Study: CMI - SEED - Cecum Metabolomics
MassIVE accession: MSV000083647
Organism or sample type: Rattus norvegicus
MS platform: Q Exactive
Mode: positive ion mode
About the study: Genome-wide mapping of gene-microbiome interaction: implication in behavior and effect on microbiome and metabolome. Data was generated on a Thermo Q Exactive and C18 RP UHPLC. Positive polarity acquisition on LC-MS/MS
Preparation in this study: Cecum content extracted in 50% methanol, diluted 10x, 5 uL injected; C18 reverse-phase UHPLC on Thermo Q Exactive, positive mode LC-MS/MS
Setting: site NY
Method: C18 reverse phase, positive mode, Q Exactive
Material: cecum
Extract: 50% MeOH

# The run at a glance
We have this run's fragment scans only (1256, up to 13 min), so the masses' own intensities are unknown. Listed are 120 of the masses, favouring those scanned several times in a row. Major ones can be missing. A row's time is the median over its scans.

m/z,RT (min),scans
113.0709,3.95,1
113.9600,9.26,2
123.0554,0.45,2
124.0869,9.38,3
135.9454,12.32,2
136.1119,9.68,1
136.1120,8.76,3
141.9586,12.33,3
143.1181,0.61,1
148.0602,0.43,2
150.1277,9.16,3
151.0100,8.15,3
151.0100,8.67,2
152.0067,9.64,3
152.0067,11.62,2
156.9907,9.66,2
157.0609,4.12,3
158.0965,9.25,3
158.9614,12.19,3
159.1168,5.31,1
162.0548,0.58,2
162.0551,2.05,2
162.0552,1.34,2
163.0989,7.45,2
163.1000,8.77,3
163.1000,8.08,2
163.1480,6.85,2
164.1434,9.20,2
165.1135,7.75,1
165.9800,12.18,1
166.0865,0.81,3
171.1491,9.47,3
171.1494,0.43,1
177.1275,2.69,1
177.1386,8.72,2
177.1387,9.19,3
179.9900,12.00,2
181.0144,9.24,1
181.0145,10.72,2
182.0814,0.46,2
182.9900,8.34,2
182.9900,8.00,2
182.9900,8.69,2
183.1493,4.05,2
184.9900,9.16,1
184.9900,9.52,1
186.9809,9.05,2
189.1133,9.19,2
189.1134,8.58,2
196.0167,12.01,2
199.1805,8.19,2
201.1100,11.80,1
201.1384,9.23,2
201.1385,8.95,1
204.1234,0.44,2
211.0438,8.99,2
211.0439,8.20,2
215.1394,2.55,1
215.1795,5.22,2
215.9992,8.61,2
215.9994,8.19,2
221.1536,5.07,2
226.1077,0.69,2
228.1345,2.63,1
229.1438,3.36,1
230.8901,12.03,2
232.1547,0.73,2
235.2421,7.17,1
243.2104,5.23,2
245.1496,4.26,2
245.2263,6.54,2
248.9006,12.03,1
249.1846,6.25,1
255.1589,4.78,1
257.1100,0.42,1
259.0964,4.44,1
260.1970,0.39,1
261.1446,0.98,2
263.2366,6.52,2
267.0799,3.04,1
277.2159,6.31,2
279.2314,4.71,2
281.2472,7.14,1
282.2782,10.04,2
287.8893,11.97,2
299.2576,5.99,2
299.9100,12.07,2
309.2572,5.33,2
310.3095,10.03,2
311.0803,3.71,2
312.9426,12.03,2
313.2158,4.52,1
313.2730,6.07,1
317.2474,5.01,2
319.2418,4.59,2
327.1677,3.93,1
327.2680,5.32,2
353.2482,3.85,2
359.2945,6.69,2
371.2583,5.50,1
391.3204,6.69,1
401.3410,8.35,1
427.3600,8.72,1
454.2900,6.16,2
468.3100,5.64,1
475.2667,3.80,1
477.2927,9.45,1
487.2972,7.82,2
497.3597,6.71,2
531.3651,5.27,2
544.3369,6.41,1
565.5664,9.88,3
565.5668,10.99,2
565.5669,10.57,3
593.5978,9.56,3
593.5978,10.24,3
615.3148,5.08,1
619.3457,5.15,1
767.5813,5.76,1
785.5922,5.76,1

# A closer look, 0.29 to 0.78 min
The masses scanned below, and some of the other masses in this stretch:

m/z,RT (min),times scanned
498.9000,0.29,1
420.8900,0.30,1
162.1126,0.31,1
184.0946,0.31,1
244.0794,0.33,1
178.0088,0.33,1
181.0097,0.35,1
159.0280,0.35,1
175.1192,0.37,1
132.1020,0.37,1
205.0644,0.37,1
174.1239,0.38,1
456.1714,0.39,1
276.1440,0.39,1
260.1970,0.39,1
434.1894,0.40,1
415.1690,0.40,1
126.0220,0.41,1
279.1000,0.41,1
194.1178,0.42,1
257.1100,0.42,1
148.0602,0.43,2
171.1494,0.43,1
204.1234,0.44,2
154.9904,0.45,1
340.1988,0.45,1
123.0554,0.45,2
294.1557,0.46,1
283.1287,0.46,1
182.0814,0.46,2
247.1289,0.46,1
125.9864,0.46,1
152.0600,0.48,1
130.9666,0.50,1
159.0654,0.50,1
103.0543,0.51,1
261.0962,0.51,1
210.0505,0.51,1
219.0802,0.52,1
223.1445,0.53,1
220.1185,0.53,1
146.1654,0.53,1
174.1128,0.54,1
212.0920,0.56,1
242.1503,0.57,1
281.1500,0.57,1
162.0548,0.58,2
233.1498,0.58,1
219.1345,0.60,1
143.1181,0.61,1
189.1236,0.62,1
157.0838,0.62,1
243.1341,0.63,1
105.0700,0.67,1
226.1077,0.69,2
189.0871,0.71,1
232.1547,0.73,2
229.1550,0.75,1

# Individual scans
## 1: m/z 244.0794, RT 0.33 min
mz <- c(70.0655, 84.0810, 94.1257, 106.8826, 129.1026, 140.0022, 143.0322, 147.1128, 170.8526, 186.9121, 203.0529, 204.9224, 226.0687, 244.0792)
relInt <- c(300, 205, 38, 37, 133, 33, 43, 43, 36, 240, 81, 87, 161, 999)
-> Tentatively N-acetylglucosamine, CC(=O)NC1C(O)OC(CO)C(O)C1O or a related isomer (C8H15NO6, [M+Na]+). Likely class: Organooxygen compounds.
Peak assignments: 244.0792 = precursor; 226.0687 = C8H13NNaO5+; 203.0529 = C6H12NaO6+; 143.0322 = C4H8NaO4+; 84.0810 = C5H10N+; 70.0655 = C4H8N+
Candidates for C8H15NO6 [M+Na]+, with the chance of each: N-acetylglucosamine, CC(=O)NC1C(O)OC(CO)C(O)C1O: 32%; N-Acetyl-D-Mannosamine, CC(=O)NC(C=O)C(O)C(O)C(O)CO: 19%; none of these: 49%

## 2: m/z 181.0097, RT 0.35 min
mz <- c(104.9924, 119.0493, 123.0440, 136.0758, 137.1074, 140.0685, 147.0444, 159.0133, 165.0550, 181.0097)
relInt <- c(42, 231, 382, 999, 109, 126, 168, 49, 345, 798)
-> No formula scored well. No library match.

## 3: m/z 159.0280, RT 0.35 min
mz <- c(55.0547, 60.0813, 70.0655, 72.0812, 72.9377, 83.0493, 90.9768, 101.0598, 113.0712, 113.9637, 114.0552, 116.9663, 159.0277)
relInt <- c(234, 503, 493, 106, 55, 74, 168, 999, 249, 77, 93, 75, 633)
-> Small ions: 83.0493 C5H7O+, 55.0547 C4H7+. No formula scored well. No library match.

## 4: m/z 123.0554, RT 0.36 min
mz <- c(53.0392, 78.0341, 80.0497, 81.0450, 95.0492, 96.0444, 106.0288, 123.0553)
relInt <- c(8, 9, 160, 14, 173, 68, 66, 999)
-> [M+H]+ of C6H6N2O: Nicotinamide, NC(=O)c1cccnc1. Likely class: Pyridines and derivatives.
Peak assignments: 123.0553 = precursor; 106.0288 = C6H4NO+; 96.0444 = C5H6NO+; 81.0450 = C4H5N2+; 80.0497 = C5H6N+; 78.0341 = C5H4N+; 53.0392 = C4H5+
Candidates for C6H6N2O [M+H]+, with the chance of each: Nicotinamide, NC(=O)c1cccnc1: 93%; none of these: 7%

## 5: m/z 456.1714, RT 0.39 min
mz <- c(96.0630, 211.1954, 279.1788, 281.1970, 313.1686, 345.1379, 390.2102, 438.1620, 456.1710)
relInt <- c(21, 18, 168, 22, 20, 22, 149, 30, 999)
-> Ion C17H31N5NaO4S2+, likely [M+Na]+ of C17H31N5O4S2; structure open. This ion alone may not settle the call.
Peak assignments: 456.1710 = precursor; 438.1620 = C17H29N5NaO3S2+; 390.2102 = C17H29N5NaO4+; 345.1379 = C12H26N4NaO2S2+; 313.1686 = C14H25N4O2S+; 281.1970 = C14H25N4O2+; 279.1788 = C12H24N4NaO2+

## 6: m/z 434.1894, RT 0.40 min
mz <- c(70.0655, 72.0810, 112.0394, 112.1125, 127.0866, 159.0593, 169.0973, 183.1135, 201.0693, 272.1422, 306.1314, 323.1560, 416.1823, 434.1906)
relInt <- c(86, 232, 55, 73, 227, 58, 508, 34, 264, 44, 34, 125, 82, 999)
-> Elutes with scan 5, and together they fit one molecule, C17H31N5O4S2, as [M+Na]+ there and [M+H]+ here. So this ion is probably C17H32N5O4S2+.
Peak assignments: 434.1906 = precursor; 323.1560 = C12H27N4O2S2+; 306.1314 = C12H24N3O2S2+; 272.1422 = C12H22N3O2S+; 183.1135 = C9H15N2O2+; 169.0973 = C8H13N2O2+; 159.0593 = C6H11N2OS+; 127.0866 = C6H11N2O+; 112.1125 = C7H14N+; 112.0394 = C5H6NO2+; 72.0810 = C4H10N+; 70.0655 = C4H8N+

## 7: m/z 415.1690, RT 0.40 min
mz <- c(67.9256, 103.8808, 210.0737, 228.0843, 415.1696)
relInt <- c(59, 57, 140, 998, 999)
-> Ion formula probably C16H28N2NaO9+. Likely class: Organooxygen compounds.
Peak assignments: 415.1696 = precursor; 228.0843 = C8H15NNaO5+; 210.0737 = C8H13NNaO4+
Candidates for C16H28N2O9 [M+Na]+, with the chance of each: CC(=O)NC1CC(O)C(CO)OC1OC1C(CO)OCC(NC(C)=O)C1O: 35%; CC(=O)NC1COC(CO)C(OC2OC(CO)CC(O)C2NC(C)=O)C1O: 5%; alpha-FucpNAc-(1->3)-FucpNAc, CC(=O)NC1C(OC2C(O)C(C)OC(O)C2NC(C)=O)OC(C)C(O)C1O: 4%; none of these: 56%

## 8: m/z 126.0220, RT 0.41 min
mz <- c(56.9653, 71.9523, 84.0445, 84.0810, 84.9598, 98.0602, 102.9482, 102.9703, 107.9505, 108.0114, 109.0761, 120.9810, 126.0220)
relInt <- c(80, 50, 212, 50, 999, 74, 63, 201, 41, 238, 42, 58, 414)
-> [M+H]+ of C2H7NO3S: Taurine, NCCS(=O)(=O)O. Some main peaks are unassigned, so the spectrum may be mixed.

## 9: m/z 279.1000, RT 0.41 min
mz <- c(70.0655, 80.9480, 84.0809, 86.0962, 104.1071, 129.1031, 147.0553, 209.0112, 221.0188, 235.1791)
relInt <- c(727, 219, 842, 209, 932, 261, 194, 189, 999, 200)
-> Small ions: 104.1071 C5H14NO+, 86.0962 C5H12N+, 84.0809 C5H10N+, 70.0655 C4H8N+. Commonly read as 104.1071 (choline), 86.0962 (leucine or isoleucine immonium), 84.0809 (lysine or pipecolate immonium), though other structures fit. No formula scored well. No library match.

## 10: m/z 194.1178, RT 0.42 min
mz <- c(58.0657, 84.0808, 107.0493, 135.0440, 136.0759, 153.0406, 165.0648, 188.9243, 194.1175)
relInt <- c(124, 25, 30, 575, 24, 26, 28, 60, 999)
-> [M]+ of C11H16NO2; best candidate, uncertain: (4-carboxyphenyl)methyl-trimethylazanium, C[N+](C)(C)Cc1ccc(C(=O)O)cc1.
Peak assignments: 194.1175 = precursor; 136.0759 = C8H10NO+; 135.0440 = C8H7O2+; 107.0493 = C7H7O+; 84.0808 = C5H10N+; 58.0657 = C3H8N+
Candidates for C11H16NO2 [M]+, with the chance of each: (4-carboxyphenyl)methyl-trimethylazanium, C[N+](C)(C)Cc1ccc(C(=O)O)cc1: 56%; (3-carboxyphenyl)methyl-trimethylazanium, C[N+](C)(C)Cc1cccc(C(=O)O)c1: 6%; none of these: 38%

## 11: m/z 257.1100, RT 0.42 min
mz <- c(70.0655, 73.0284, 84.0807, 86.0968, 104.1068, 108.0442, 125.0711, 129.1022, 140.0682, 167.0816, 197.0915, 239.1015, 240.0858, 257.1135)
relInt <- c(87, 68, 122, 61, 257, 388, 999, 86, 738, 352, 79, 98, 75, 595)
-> Small ions: 129.1022 C6H13N2O+, 104.1068 C5H14NO+, 86.0968 C5H12N+, 84.0807 C5H10N+, 73.0284 C3H5O2+, 70.0655 C4H8N+. Commonly read as 104.1068 (choline), though other structures fit. Ranked ion formulas (unconfirmed): C9H18N2NaO5+, score 0.26. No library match.

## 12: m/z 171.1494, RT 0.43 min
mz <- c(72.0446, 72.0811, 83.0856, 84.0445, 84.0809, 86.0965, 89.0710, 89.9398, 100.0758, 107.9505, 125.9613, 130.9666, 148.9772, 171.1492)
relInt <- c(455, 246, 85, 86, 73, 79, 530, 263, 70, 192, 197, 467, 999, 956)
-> Ion formula probably C9H19N2O+.

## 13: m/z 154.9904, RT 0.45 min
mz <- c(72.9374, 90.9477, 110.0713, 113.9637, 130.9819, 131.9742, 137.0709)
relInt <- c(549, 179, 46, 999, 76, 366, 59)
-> Likely inorganic or metal-containing ion.

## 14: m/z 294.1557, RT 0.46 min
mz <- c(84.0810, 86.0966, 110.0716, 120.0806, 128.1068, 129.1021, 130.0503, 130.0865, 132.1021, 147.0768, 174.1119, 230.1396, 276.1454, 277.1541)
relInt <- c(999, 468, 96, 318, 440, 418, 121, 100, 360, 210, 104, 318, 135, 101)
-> Ion C12H24NO7+, likely [M+H]+ of C12H23NO7; structure open. This scan alone may not settle the call.
Peak assignments: 276.1454 = C12H22NO6+; 230.1396 = C11H20NO4+; 174.1119 = C8H16NO3+; 132.1021 = C6H14NO2+; 130.0865 = C6H12NO2+; 130.0503 = C5H8NO3+; 128.1068 = C7H14NO+; 120.0806 = C8H10N+; 86.0966 = C5H12N+; 84.0810 = C5H10N+
Candidates for C12H23NO7 [M+H]+, with the chance of each: CC(C)CC(NCC(=O)C(O)C(O)C(O)CO)C(=O)O: 7%; CC(C)CC(NC(C=O)C(O)C(O)C(O)CO)C(=O)O: 5%; none of these: 88%

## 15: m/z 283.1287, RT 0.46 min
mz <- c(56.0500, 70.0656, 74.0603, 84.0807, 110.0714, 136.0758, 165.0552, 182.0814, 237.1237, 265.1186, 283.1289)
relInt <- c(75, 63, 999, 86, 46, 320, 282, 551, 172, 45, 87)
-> [M+H]+ of C13H18N2O5; probably Thr-Tyr, CC(O)C(N)C(=O)NC(Cc1ccc(O)cc1)C(=O)O or a near isomer. Likely class: Carboxylic acids and derivatives.
Peak assignments: 283.1289 = precursor; 265.1186 = C13H17N2O4+; 237.1237 = C12H17N2O3+; 182.0814 = C9H12NO3+; 165.0552 = C9H9O3+; 136.0758 = C8H10NO+; 84.0807 = C5H10N+; 74.0603 = C3H8NO+; 70.0656 = C4H8N+; 56.0500 = C3H6N+

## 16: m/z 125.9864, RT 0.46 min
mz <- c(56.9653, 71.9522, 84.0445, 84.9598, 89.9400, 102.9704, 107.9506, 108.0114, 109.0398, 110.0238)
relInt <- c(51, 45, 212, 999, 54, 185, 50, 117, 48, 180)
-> Reads as calcium adduct ion (CaC3H4NO2+).

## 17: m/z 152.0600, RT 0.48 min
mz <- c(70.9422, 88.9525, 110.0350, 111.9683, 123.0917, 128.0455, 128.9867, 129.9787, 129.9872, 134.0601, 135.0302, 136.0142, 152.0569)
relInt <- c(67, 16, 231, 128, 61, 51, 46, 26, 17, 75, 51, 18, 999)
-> No formula scored well. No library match.

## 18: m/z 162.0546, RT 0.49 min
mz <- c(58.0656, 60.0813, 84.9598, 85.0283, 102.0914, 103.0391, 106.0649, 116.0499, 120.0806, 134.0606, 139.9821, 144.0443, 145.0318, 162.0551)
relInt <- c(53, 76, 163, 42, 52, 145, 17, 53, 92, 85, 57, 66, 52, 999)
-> Ion C9H8NO2+, likely [M+H]+ of C9H7NO2; structure open.

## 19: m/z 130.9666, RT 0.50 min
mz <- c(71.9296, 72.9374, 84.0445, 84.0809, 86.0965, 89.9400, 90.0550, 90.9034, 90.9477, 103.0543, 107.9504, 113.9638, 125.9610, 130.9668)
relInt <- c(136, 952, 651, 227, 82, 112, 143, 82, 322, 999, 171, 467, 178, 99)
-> Reads as iron adduct ion (FeC2H5NO2+).

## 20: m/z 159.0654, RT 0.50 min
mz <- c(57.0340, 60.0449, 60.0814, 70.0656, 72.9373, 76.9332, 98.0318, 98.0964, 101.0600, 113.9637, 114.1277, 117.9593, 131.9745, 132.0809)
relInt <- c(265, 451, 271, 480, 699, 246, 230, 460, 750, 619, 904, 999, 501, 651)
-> Small ions: 101.0600 C5H9O2+, 57.0340 C3H5O+. No formula scored well. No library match.

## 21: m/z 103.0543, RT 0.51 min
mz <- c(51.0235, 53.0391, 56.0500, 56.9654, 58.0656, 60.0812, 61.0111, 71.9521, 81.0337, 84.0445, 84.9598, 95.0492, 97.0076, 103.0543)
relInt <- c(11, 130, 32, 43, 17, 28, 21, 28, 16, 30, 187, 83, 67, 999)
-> The ion is C8H7+. This scan alone may not settle the call.

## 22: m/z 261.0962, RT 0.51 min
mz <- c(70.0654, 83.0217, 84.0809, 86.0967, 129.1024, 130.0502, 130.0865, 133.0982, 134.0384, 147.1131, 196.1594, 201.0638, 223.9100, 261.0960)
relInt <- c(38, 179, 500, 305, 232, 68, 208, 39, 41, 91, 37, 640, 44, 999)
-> Ion formula probably C14H14NO4+. The selected precursor is its M+1 isotope peak.

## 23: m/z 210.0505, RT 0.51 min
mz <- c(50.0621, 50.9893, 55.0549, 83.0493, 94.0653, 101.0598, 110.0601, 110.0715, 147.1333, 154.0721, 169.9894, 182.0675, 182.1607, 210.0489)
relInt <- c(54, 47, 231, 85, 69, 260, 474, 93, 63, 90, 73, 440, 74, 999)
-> Small ions: 110.0601 C6H8NO+, 83.0493 C5H7O+, 55.0549 C4H7+. No formula scored well. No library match.

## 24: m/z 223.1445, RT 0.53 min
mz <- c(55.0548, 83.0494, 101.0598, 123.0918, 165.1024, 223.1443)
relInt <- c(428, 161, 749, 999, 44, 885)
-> Ion formula probably C12H19N2O2+.
Peak assignments: 223.1443 = precursor; 165.1024 = C9H13N2O+; 123.0918 = C7H11N2+; 101.0598 = C5H9O2+; 83.0494 = C5H7O+; 55.0548 = C4H7+

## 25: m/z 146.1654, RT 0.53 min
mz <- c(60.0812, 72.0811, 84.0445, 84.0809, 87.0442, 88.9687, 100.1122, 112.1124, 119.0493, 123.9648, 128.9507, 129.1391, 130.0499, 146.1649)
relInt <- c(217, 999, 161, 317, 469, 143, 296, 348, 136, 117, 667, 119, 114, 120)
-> [M+H]+ of C7H19N3, probably spermidine, NCCCCNCCCN.

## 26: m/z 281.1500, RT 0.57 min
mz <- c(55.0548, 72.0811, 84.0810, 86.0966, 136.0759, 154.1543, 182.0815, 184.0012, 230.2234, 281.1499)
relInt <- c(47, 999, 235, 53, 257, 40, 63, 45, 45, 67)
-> [M+H]+ of C14H20N2O4; probably Val-Tyr, CC(C)C(N)C(=O)NC(Cc1ccc(O)cc1)C(=O)O or a near isomer. Likely class: Carboxylic acids and derivatives.
Peak assignments: 281.1499 = precursor; 182.0815 = C9H12NO3+; 136.0759 = C8H10NO+; 86.0966 = C5H12N+; 84.0810 = C5H10N+; 72.0811 = C4H10N+; 55.0548 = C4H7+
Candidates for C14H20N2O4 [M+H]+, with the chance of each: Val-Tyr, CC(C)C(N)C(=O)NC(Cc1ccc(O)cc1)C(=O)O: 13%; none of these: 87%

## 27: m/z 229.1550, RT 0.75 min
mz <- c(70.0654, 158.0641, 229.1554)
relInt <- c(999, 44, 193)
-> Ion C11H21N2O3+, likely [M+H]+ of C11H20N2O3; structure open. Likely class: Carboxylic acids and derivatives.
Peak assignments: 229.1554 = precursor; 70.0654 = C4H8N+
Candidates for C11H20N2O3 [M+H]+, with the chance of each: Pro-ile, CCC(C)C(NC(=O)C1CCCN1)C(=O)O: 35%; none of these: 65%

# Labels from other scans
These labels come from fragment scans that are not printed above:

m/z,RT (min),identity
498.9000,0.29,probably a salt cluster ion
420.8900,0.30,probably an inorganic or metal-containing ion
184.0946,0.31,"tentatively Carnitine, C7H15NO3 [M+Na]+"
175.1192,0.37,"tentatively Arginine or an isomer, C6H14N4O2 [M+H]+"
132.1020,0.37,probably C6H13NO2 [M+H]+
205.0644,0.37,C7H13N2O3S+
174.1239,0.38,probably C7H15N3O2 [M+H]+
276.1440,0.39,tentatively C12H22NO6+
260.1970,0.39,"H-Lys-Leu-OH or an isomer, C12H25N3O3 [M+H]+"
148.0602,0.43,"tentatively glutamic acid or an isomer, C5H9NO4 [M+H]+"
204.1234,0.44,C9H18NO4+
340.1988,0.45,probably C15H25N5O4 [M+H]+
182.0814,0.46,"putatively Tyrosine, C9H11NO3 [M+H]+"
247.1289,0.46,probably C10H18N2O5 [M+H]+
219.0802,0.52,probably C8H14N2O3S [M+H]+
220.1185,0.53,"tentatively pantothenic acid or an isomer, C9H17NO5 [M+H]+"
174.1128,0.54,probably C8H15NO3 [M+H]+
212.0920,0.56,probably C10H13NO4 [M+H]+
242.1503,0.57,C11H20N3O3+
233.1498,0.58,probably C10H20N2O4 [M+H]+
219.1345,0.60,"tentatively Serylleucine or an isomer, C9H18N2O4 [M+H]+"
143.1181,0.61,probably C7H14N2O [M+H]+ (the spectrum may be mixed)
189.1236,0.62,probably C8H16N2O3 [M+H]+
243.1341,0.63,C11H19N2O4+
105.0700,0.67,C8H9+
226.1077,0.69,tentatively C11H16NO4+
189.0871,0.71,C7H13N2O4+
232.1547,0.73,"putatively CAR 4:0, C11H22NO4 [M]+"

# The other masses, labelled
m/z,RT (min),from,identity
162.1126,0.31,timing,probably [M+H]+ of the molecule that gives 184.0946 (tentatively Carnitine)
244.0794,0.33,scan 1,"tentatively N-acetylglucosamine or an isomer, C8H15NO6 [M+Na]+"
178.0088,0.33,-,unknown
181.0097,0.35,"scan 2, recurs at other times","unknown (perhaps background, or a peak's tail)"
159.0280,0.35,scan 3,unknown
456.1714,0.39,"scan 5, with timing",probably [M+Na]+ of the molecule that gives 434.1894 (C17H31N5O4S2)
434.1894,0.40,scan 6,probably C17H31N5O4S2 [M+H]+
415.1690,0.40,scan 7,tentatively C16H28N2NaO9+
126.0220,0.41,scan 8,"likely Taurine, C2H7NO3S [M+H]+ (the spectrum may be mixed)"
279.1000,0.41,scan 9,unknown
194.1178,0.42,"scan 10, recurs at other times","tentatively (4-carboxyphenyl)methyl-trimethylazanium, C11H16NO2 [M]+, usually a lab contaminant (perhaps background, or a peak's tail)"
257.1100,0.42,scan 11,unknown
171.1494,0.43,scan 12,tentatively C9H19N2O+
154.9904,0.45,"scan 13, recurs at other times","probably an inorganic or metal-containing ion (perhaps background, or a peak's tail)"
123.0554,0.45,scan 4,"Nicotinamide, C6H6N2O [M+H]+"
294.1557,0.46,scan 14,probably C12H23NO7 [M+H]+
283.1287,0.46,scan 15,"likely Thr-Tyr or an isomer, C13H18N2O5 [M+H]+"
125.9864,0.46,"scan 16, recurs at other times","probably a calcium adduct ion (perhaps background, or a peak's tail)"
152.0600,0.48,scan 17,unknown
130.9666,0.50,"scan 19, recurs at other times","probably an iron adduct ion (perhaps background, or a peak's tail)"
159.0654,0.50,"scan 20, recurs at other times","unknown (perhaps background, or a peak's tail)"
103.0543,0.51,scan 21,probably C8H7+
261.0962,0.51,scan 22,perhaps an isotope peak of C14H14NO4+
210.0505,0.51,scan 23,unknown
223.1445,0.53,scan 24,tentatively C12H19N2O2+
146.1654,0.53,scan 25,"likely spermidine, C7H19N3 [M+H]+"
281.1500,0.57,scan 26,"likely Val-Tyr or an isomer, C14H20N2O4 [M+H]+"
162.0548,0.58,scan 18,probably C9H7NO2 [M+H]+
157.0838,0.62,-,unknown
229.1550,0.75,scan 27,probably C11H20N2O3 [M+H]+

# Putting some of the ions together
- At 0.31 min, 2 masses probably come from one molecule, tentatively Carnitine (C7H15NO3): 184.0946 [M+Na]+ and 162.1126 [M+H]+.
- At 0.40 min, 2 masses probably come from one molecule, C17H31N5O4S2: 434.1894 [M+H]+ and 456.1714 [M+Na]+.